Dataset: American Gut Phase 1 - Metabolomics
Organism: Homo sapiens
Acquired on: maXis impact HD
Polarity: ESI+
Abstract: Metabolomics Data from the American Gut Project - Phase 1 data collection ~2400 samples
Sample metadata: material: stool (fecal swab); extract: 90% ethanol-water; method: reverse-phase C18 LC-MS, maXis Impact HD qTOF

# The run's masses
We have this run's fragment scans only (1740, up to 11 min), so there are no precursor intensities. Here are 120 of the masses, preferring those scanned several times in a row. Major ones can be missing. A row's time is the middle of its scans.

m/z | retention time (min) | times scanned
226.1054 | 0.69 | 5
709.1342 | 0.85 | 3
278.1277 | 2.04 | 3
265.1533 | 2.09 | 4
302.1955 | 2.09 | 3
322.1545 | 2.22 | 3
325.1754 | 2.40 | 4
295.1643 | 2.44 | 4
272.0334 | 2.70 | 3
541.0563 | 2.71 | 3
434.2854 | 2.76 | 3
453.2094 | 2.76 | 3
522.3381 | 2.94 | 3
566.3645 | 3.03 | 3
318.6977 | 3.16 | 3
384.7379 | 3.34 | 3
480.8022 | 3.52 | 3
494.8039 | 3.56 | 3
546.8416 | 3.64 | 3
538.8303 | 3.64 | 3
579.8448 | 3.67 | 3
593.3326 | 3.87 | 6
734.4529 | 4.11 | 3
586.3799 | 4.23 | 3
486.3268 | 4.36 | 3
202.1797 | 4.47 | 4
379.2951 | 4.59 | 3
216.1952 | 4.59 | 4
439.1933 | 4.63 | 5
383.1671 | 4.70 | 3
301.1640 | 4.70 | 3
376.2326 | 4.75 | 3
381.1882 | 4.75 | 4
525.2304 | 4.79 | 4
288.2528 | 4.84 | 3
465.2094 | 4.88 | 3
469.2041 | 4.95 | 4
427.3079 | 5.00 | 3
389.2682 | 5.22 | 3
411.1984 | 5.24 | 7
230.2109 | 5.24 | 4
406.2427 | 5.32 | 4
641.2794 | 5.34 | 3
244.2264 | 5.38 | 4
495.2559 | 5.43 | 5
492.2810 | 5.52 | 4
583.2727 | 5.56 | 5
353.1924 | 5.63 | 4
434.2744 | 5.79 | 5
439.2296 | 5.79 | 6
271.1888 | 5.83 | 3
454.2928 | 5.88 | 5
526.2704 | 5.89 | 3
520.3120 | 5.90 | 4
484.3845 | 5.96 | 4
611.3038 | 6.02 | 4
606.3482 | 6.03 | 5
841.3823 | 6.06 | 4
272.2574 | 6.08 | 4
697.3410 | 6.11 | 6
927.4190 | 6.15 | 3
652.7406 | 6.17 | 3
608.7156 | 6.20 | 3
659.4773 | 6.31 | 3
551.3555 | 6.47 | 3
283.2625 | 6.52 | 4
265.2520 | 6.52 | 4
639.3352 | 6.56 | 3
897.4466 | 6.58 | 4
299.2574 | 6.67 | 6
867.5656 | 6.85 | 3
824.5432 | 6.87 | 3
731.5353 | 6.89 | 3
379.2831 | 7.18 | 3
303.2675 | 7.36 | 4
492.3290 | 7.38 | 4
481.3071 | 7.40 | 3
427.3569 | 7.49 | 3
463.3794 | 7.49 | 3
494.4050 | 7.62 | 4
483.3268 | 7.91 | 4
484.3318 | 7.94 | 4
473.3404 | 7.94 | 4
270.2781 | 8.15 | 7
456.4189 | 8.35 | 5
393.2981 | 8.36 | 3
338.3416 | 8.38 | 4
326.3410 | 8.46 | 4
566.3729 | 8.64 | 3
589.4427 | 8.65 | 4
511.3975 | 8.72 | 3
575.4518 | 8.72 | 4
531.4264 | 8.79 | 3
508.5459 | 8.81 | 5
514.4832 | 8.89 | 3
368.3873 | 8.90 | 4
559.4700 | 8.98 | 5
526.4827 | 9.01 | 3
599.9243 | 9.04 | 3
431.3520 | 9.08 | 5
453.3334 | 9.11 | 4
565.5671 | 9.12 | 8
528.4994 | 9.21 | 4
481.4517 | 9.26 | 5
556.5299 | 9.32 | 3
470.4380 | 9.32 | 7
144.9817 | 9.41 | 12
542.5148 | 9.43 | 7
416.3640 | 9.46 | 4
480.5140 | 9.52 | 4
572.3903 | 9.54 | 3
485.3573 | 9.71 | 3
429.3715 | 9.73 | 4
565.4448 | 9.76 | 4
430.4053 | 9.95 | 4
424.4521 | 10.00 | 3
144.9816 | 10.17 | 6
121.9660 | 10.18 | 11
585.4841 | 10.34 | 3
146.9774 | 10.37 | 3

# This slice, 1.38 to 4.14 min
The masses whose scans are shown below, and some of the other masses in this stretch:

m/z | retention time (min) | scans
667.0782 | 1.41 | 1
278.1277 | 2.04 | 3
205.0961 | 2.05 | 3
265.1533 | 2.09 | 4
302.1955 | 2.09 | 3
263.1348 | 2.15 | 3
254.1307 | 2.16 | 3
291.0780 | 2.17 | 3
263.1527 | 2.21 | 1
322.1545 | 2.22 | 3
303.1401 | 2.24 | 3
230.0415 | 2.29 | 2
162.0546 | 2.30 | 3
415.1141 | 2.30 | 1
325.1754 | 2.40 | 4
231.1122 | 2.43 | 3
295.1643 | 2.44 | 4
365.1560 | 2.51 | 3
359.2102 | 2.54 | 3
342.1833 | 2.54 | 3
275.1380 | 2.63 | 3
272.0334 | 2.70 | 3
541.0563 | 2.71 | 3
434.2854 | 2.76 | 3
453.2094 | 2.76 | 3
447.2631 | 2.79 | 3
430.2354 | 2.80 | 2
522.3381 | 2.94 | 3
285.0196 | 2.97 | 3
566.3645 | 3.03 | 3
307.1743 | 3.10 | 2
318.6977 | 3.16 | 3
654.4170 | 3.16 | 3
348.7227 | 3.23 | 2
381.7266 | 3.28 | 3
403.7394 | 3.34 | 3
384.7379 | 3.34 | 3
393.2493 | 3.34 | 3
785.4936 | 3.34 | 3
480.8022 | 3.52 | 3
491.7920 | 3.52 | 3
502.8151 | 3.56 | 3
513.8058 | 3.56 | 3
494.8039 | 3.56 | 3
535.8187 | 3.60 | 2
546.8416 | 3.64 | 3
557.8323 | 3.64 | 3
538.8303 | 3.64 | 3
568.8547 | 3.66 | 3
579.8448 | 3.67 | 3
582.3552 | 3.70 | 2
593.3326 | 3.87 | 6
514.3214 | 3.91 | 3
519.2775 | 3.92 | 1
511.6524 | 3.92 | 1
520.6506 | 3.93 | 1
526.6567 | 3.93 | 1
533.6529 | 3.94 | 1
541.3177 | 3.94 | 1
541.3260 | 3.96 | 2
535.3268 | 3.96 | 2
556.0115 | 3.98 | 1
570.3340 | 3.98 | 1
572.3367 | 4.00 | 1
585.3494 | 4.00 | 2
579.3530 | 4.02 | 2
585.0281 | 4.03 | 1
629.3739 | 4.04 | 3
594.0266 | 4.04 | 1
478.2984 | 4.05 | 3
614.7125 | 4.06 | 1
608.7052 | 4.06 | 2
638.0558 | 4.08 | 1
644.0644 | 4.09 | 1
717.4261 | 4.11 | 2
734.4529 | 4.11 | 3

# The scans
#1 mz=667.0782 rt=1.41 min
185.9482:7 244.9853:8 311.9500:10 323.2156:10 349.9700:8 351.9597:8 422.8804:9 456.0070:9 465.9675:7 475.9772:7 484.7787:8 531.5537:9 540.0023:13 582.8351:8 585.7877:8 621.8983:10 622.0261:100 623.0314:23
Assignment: Likely inorganic or metal-containing ion.

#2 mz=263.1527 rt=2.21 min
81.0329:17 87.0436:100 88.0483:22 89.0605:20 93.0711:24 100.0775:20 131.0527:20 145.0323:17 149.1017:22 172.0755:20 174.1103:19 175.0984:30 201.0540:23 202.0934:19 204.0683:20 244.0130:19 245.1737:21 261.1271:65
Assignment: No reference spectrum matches. Formula: undetermined. Low-mass fragments fit 89.0605 C4H9O2+, 87.0436 C4H7O2+.

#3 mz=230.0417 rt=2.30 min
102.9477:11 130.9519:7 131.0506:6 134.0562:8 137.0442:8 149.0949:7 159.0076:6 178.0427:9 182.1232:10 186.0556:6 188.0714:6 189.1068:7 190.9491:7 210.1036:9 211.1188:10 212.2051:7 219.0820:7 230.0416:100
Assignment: Ion formula probably C10H9NNaO4+. Another ion of the same compound would help confirm this.

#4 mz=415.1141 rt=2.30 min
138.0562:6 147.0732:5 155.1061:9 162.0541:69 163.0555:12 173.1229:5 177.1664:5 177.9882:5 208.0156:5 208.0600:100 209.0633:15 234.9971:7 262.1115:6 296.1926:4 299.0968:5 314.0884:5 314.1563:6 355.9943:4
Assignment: Ion C20H19N2O8+, likely [2M+H]+ of C10H9NO4; structure open. Another ion of the same compound would help confirm this.
Peaks:
162.0541 C9H8NO2+
208.0600 C10H10NO4+

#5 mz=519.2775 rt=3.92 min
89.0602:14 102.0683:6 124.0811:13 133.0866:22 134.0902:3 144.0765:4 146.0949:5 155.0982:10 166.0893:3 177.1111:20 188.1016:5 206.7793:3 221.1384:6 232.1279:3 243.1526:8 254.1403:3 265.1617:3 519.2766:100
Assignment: Ion formula probably C25H43O11+. A better scan would help confirm this.
Chance of each structure for C25H42O11 [M+H]+:
O=Cc1ccc(OCCOCCOCCOCCOCCOCCOCCOCCOCCO)cc1 (0.15)
not listed (0.85)
Peaks:
89.0602 C4H9O2+
177.1111 C8H17O4+
221.1384 C10H21O5+
519.2766 C25H43O11+ (precursor)

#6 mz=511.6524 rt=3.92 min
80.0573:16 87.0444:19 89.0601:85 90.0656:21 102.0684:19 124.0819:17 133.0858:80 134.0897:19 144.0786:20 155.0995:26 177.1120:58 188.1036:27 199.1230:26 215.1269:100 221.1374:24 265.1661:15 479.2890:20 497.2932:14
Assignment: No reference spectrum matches. Formula: undetermined. Low-mass fragments fit 89.0601 C4H9O2+, 87.0444 C4H7O2+.

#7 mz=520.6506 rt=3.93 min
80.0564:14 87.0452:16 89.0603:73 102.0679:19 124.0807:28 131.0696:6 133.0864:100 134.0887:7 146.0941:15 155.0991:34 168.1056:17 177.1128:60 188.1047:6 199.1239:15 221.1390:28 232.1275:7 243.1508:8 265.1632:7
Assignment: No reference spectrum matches. Formula: undetermined. Low-mass fragments fit 89.0603 C4H9O2+.

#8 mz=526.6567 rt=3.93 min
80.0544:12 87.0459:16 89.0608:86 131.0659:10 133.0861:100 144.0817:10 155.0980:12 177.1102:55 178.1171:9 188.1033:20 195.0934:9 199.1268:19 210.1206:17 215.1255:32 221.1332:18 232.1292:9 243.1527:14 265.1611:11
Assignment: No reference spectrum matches. Formula: undetermined.

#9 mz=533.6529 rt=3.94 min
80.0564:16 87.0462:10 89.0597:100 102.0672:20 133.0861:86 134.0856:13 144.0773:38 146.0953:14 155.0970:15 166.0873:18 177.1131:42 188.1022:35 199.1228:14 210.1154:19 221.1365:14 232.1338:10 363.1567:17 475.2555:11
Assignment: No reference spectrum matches. Formula: undetermined. Low-mass fragments fit 146.0953 C10H12N+, 89.0597 C4H9O2+.

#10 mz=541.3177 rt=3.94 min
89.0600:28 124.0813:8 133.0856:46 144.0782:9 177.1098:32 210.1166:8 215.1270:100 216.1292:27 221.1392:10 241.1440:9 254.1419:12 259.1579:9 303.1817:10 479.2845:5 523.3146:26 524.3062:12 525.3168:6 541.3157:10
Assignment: Ion C25H49O12+, likely [M+H]+ of C25H48O12; structure open. A better scan would help confirm this.
Chance of each structure for C25H48O12 [M+H]+:
O=C(O)CCCCCCCC(=O)OCCOCCOCCOCCOCCOCCOCCOCCO (in silico) (0.14)
not listed (0.86)
Peaks:
89.0600 C4H9O2+
215.1270 C11H19O4+
221.1392 C10H21O5+
241.1440 C13H21O4+
479.2845 C23H43O10+ loss of C2H6O2
541.3157 C25H49O12+ (precursor)

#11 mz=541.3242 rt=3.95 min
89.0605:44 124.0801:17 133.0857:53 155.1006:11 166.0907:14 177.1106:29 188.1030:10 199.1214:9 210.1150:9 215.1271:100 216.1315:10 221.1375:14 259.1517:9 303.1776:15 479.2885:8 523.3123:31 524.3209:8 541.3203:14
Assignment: Ion C25H49O12+, likely [M+H]+ of C25H48O12; structure open. A better scan would help confirm this.
Chance of each structure for C25H48O12 [M+H]+:
O=C(O)CCCCCCCC(=O)OCCOCCOCCOCCOCCOCCOCCOCCO (in silico) (0.15)
not listed (0.85)
Peaks:
89.0605 C4H9O2+
215.1271 C11H19O4+
221.1375 C10H21O5+
523.3123 C25H47O11+ loss of H2O
541.3203 C25H49O12+ (precursor)

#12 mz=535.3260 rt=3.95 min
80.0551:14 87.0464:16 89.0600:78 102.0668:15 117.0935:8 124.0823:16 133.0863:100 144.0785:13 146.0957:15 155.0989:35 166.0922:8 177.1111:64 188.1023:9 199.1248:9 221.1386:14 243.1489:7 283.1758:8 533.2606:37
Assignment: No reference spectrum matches. Formula: undetermined. Low-mass fragments fit 146.0957 C10H12N+, 89.0600 C4H9O2+.

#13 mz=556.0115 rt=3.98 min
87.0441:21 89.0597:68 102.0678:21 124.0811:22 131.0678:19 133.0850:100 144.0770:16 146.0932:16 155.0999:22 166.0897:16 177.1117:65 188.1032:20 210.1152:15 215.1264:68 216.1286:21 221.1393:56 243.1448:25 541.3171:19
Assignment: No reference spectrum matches. Formula: undetermined. Low-mass fragments fit 89.0597 C4H9O2+, 87.0441 C4H7O2+.

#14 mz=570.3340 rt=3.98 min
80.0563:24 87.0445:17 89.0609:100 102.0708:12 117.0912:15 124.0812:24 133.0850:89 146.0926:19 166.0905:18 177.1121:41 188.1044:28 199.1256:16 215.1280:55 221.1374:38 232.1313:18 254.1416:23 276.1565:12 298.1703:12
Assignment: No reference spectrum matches. Formula: undetermined. Low-mass fragments fit 117.0912 C6H13O2+, 87.0445 C4H7O2+.

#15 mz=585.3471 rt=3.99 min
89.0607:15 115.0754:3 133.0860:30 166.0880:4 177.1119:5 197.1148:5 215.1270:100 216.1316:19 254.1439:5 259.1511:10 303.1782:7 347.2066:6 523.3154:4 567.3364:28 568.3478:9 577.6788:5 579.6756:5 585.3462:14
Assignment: Ion C27H53O13+, likely [M+H]+ of C27H52O13; structure open. A better scan would help confirm this.
Chance of each structure for C27H52O13 [M+H]+:
O=C(O)CCCCCCCC(=O)OCCOCCOCCOCCOCCOCCOCCOCCOCCO (in silico) (0.07)
C#CCOCCOCCOCCOCCOCCOCCOCCOCCOCCOCCOCCOCCO (0.05)
not listed (0.88)
Peaks:
177.1119 C8H17O4+
215.1270 C11H19O4+
303.1782 C15H27O6+
347.2066 C17H31O7+
567.3364 C27H51O12+ loss of H2O
585.3462 C27H53O13+ (precursor)

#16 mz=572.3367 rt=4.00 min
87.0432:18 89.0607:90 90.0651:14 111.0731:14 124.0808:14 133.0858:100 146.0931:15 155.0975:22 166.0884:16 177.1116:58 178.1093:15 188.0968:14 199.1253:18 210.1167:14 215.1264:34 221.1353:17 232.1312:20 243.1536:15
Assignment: Tentatively [N-]=[N+]=NCCOCCOCCOCCOCCOCCOCCOCCOCCOCCOCCOCCO (C24H49N3O12, [M+H]+). A better scan would help confirm this.
Chance of each structure for C24H49N3O12 [M+H]+:
[N-]=[N+]=NCCOCCOCCOCCOCCOCCOCCOCCOCCOCCOCCOCCO (0.69)
not listed (0.31)
Peaks:
87.0432 C4H7O2+
177.1116 C8H17O4+
178.1093 C10H14N2O+•
215.1264 C11H19O4+

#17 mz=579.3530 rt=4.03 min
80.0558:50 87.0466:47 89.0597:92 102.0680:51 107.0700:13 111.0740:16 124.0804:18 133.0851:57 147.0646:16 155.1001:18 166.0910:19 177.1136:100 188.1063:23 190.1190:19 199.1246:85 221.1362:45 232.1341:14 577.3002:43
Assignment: Ion formula probably C32H51O9+. A better scan would help confirm this.

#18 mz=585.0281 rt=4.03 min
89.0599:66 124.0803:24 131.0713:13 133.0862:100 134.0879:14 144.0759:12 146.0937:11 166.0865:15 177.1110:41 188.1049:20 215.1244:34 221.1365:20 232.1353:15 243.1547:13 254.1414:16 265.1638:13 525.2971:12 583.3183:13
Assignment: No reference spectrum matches. Formula: undetermined. Low-mass fragments fit 144.0759 C5H10N3O2+, 89.0599 C4H9O2+.

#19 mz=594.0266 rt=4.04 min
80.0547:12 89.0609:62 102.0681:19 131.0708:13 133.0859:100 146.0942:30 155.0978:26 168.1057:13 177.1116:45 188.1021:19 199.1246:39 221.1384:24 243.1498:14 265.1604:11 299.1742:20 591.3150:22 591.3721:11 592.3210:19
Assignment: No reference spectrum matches. Formula: undetermined. Low-mass fragments fit 131.0708 C6H11O3+.

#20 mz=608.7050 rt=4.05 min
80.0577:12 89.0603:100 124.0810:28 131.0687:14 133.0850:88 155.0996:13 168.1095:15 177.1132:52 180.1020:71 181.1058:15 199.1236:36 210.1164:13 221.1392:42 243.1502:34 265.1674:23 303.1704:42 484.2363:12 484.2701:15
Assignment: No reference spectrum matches. Formula: undetermined. Low-mass fragments fit 89.0603 C4H9O2+.

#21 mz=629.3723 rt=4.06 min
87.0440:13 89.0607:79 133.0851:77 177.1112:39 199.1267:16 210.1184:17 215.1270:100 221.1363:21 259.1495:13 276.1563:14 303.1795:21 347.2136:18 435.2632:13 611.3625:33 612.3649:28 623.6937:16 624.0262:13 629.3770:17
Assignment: Ion formula probably C29H57O14+. A better scan would help confirm this.
Chance of each structure for C29H56O14 [M+H]+:
C#CCOCCOCCOCCOCCOCCOCCOCCOCCOCCOCCOCCOCCOCCO (0.24)
not listed (0.76)
Peaks:
87.0440 C4H7O2+
177.1112 C8H17O4+
215.1270 C11H19O4+
303.1795 C15H27O6+
611.3625 C29H55O13+ loss of H2O
629.3770 C29H57O14+ (precursor)

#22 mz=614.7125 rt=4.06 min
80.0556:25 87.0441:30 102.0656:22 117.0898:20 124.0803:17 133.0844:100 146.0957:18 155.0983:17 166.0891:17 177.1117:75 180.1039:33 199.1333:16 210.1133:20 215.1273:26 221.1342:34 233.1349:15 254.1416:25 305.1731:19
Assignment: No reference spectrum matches. Formula: undetermined. Low-mass fragments fit 146.0957 C10H12N+, 102.0656 C3H8N3O+, 87.0441 C4H7O2+.

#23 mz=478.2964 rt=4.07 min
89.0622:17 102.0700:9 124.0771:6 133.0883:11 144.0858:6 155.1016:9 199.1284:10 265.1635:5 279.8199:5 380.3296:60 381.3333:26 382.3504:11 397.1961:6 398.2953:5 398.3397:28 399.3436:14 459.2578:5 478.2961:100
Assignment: Ion formula probably C27H44NO4S+. A better scan would help confirm this.

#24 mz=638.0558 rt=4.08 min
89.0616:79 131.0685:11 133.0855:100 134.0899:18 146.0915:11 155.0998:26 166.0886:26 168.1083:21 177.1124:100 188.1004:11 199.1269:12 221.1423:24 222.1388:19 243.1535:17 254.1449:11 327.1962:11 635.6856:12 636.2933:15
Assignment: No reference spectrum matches. Formula: undetermined. Low-mass fragments fit 146.0915 C5H12N3O2+.

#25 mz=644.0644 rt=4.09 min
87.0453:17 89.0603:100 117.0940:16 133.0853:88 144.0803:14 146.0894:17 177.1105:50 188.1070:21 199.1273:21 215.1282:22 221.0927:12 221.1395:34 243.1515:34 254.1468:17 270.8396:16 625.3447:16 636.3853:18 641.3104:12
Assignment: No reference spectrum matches. Formula: undetermined. Low-mass fragments fit 144.0803 C10H10N+, 89.0603 C4H9O2+.

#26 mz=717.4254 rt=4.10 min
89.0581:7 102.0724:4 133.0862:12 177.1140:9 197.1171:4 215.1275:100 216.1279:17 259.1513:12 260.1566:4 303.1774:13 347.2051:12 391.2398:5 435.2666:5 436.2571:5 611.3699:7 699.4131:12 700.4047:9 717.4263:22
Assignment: Ion formula probably C33H65O16+. A better scan would help confirm this.
Peaks:
197.1171 C11H17O3+
215.1275 C11H19O4+
347.2051 C17H31O7+
391.2398 C30H31+
699.4131 C33H63O15+ loss of H2O
717.4263 C33H65O16+ (precursor)

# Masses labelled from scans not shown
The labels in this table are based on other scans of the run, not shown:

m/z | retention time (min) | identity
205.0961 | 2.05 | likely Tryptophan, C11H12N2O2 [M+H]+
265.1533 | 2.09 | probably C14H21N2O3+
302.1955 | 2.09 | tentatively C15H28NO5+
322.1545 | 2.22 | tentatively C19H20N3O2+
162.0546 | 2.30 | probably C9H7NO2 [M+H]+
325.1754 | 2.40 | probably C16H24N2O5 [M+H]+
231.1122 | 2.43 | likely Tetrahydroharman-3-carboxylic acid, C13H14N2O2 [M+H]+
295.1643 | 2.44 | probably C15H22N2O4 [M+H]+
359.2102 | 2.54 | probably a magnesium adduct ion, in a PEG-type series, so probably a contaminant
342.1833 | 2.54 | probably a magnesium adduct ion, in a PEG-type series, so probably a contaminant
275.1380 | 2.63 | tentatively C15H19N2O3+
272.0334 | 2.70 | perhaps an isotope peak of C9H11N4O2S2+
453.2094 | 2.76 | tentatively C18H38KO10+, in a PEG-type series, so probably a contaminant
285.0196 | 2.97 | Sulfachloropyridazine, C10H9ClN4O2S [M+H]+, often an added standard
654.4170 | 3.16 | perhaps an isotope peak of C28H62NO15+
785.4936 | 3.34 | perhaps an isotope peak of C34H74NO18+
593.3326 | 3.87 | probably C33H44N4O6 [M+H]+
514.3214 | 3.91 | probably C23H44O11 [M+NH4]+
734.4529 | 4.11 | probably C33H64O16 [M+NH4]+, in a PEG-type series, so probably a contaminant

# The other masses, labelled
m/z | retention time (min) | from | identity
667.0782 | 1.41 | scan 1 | probably an inorganic or metal-containing ion
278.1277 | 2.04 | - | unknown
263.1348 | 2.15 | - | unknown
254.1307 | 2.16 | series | probably an ethoxylated polymer, one of a series 44.026 Da apart in neutral mass
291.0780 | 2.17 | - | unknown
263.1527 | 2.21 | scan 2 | unknown
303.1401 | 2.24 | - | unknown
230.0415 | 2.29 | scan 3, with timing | probably [M+Na]+ of the molecule that gives 415.1141 (C10H9NO4)
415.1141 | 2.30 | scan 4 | probably C10H9NO4 [2M+H]+
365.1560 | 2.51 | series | probably an ethoxylated polymer, one of a series 44.026 Da apart in neutral mass
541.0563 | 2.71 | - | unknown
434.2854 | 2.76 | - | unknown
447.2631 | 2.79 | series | probably an ethoxylated polymer, one of a series 44.026 Da apart in neutral mass
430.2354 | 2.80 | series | probably an ethoxylated polymer, one of a series 44.026 Da apart in neutral mass
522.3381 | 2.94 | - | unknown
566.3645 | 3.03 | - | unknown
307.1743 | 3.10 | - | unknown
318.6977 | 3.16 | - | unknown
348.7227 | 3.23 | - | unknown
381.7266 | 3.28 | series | probably an ethoxylated polymer, one of a series 44.026 Da apart in neutral mass
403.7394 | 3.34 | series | probably an ethoxylated polymer, one of a series 44.026 Da apart in neutral mass
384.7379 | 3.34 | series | probably an ethoxylated polymer, one of a series 44.026 Da apart in neutral mass
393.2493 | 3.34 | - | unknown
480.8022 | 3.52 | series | probably an ethoxylated polymer, one of a series 44.026 Da apart in neutral mass
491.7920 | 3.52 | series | probably an ethoxylated polymer, one of a series 44.026 Da apart in neutral mass
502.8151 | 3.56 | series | probably an ethoxylated polymer, one of a series 44.026 Da apart in neutral mass
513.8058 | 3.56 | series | probably an ethoxylated polymer, one of a series 44.026 Da apart in neutral mass
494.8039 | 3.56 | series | probably an ethoxylated polymer, one of a series 44.026 Da apart in neutral mass
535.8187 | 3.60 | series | probably an ethoxylated polymer, one of a series 44.026 Da apart in neutral mass
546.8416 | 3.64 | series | probably an ethoxylated polymer, one of a series 44.026 Da apart in neutral mass
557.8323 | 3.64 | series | probably an ethoxylated polymer, one of a series 44.026 Da apart in neutral mass
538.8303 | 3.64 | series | probably an ethoxylated polymer, one of a series 44.026 Da apart in neutral mass
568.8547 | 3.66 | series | probably an ethoxylated polymer, one of a series 44.026 Da apart in neutral mass
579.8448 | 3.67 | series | probably an ethoxylated polymer, one of a series 44.026 Da apart in neutral mass
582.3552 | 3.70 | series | probably an ethoxylated polymer, one of a series 44.026 Da apart in neutral mass
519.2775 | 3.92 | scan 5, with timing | tentatively C25H43O11+, though it may just be [M+Na]+ of the molecule that gives 514.3214 (C23H44O11)
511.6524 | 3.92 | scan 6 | unknown
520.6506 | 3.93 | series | probably an ethoxylated polymer, one of a series 44.026 Da apart in neutral mass
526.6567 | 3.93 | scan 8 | unknown
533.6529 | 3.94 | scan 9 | unknown
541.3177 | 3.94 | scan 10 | probably C25H48O12 [M+H]+
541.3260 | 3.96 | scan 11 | probably C25H48O12 [M+H]+, in a PEG-type series, so probably a contaminant
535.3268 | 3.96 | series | probably an ethoxylated polymer, one of a series 44.026 Da apart in neutral mass
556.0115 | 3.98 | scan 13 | unknown
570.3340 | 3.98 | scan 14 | unknown
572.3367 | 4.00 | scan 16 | tentatively [N-]=[N+]=NCCOCCOCCOCCOCCOCCOCCOCCOCCOCCOCCOCCO, C24H49N3O12 [M+H]+, usually a lab contaminant
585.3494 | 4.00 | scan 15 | probably C27H52O13 [M+H]+, in a PEG-type series, so probably a contaminant
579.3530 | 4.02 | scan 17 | tentatively C32H51O9+, in a PEG-type series, so probably a contaminant
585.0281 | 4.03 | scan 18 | unknown
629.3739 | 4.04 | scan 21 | tentatively C29H57O14+, in a PEG-type series, so probably a contaminant
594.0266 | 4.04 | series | probably an ethoxylated polymer, one of a series 44.026 Da apart in neutral mass
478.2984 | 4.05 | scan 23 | tentatively C27H44NO4S+
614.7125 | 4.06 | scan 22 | unknown
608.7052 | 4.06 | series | probably an ethoxylated polymer, one of a series 44.026 Da apart in neutral mass
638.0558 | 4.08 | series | probably an ethoxylated polymer, one of a series 44.026 Da apart in neutral mass
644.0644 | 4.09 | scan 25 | unknown
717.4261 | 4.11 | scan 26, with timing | probably [M+H]+ of the molecule that gives 734.4529 (C33H64O16), in a PEG-type series, so probably a contaminant

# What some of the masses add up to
- At 2.30 min, 2 masses probably come from one molecule, C10H9NO4: 415.1141 [2M+H]+ and 230.0415 [M+Na]+.
- At 4.11 min, 2 masses probably come from one molecule, C33H64O16, in a PEG-type series, so probably a contaminant: 734.4529 [M+NH4]+ and 717.4261 [M+H]+.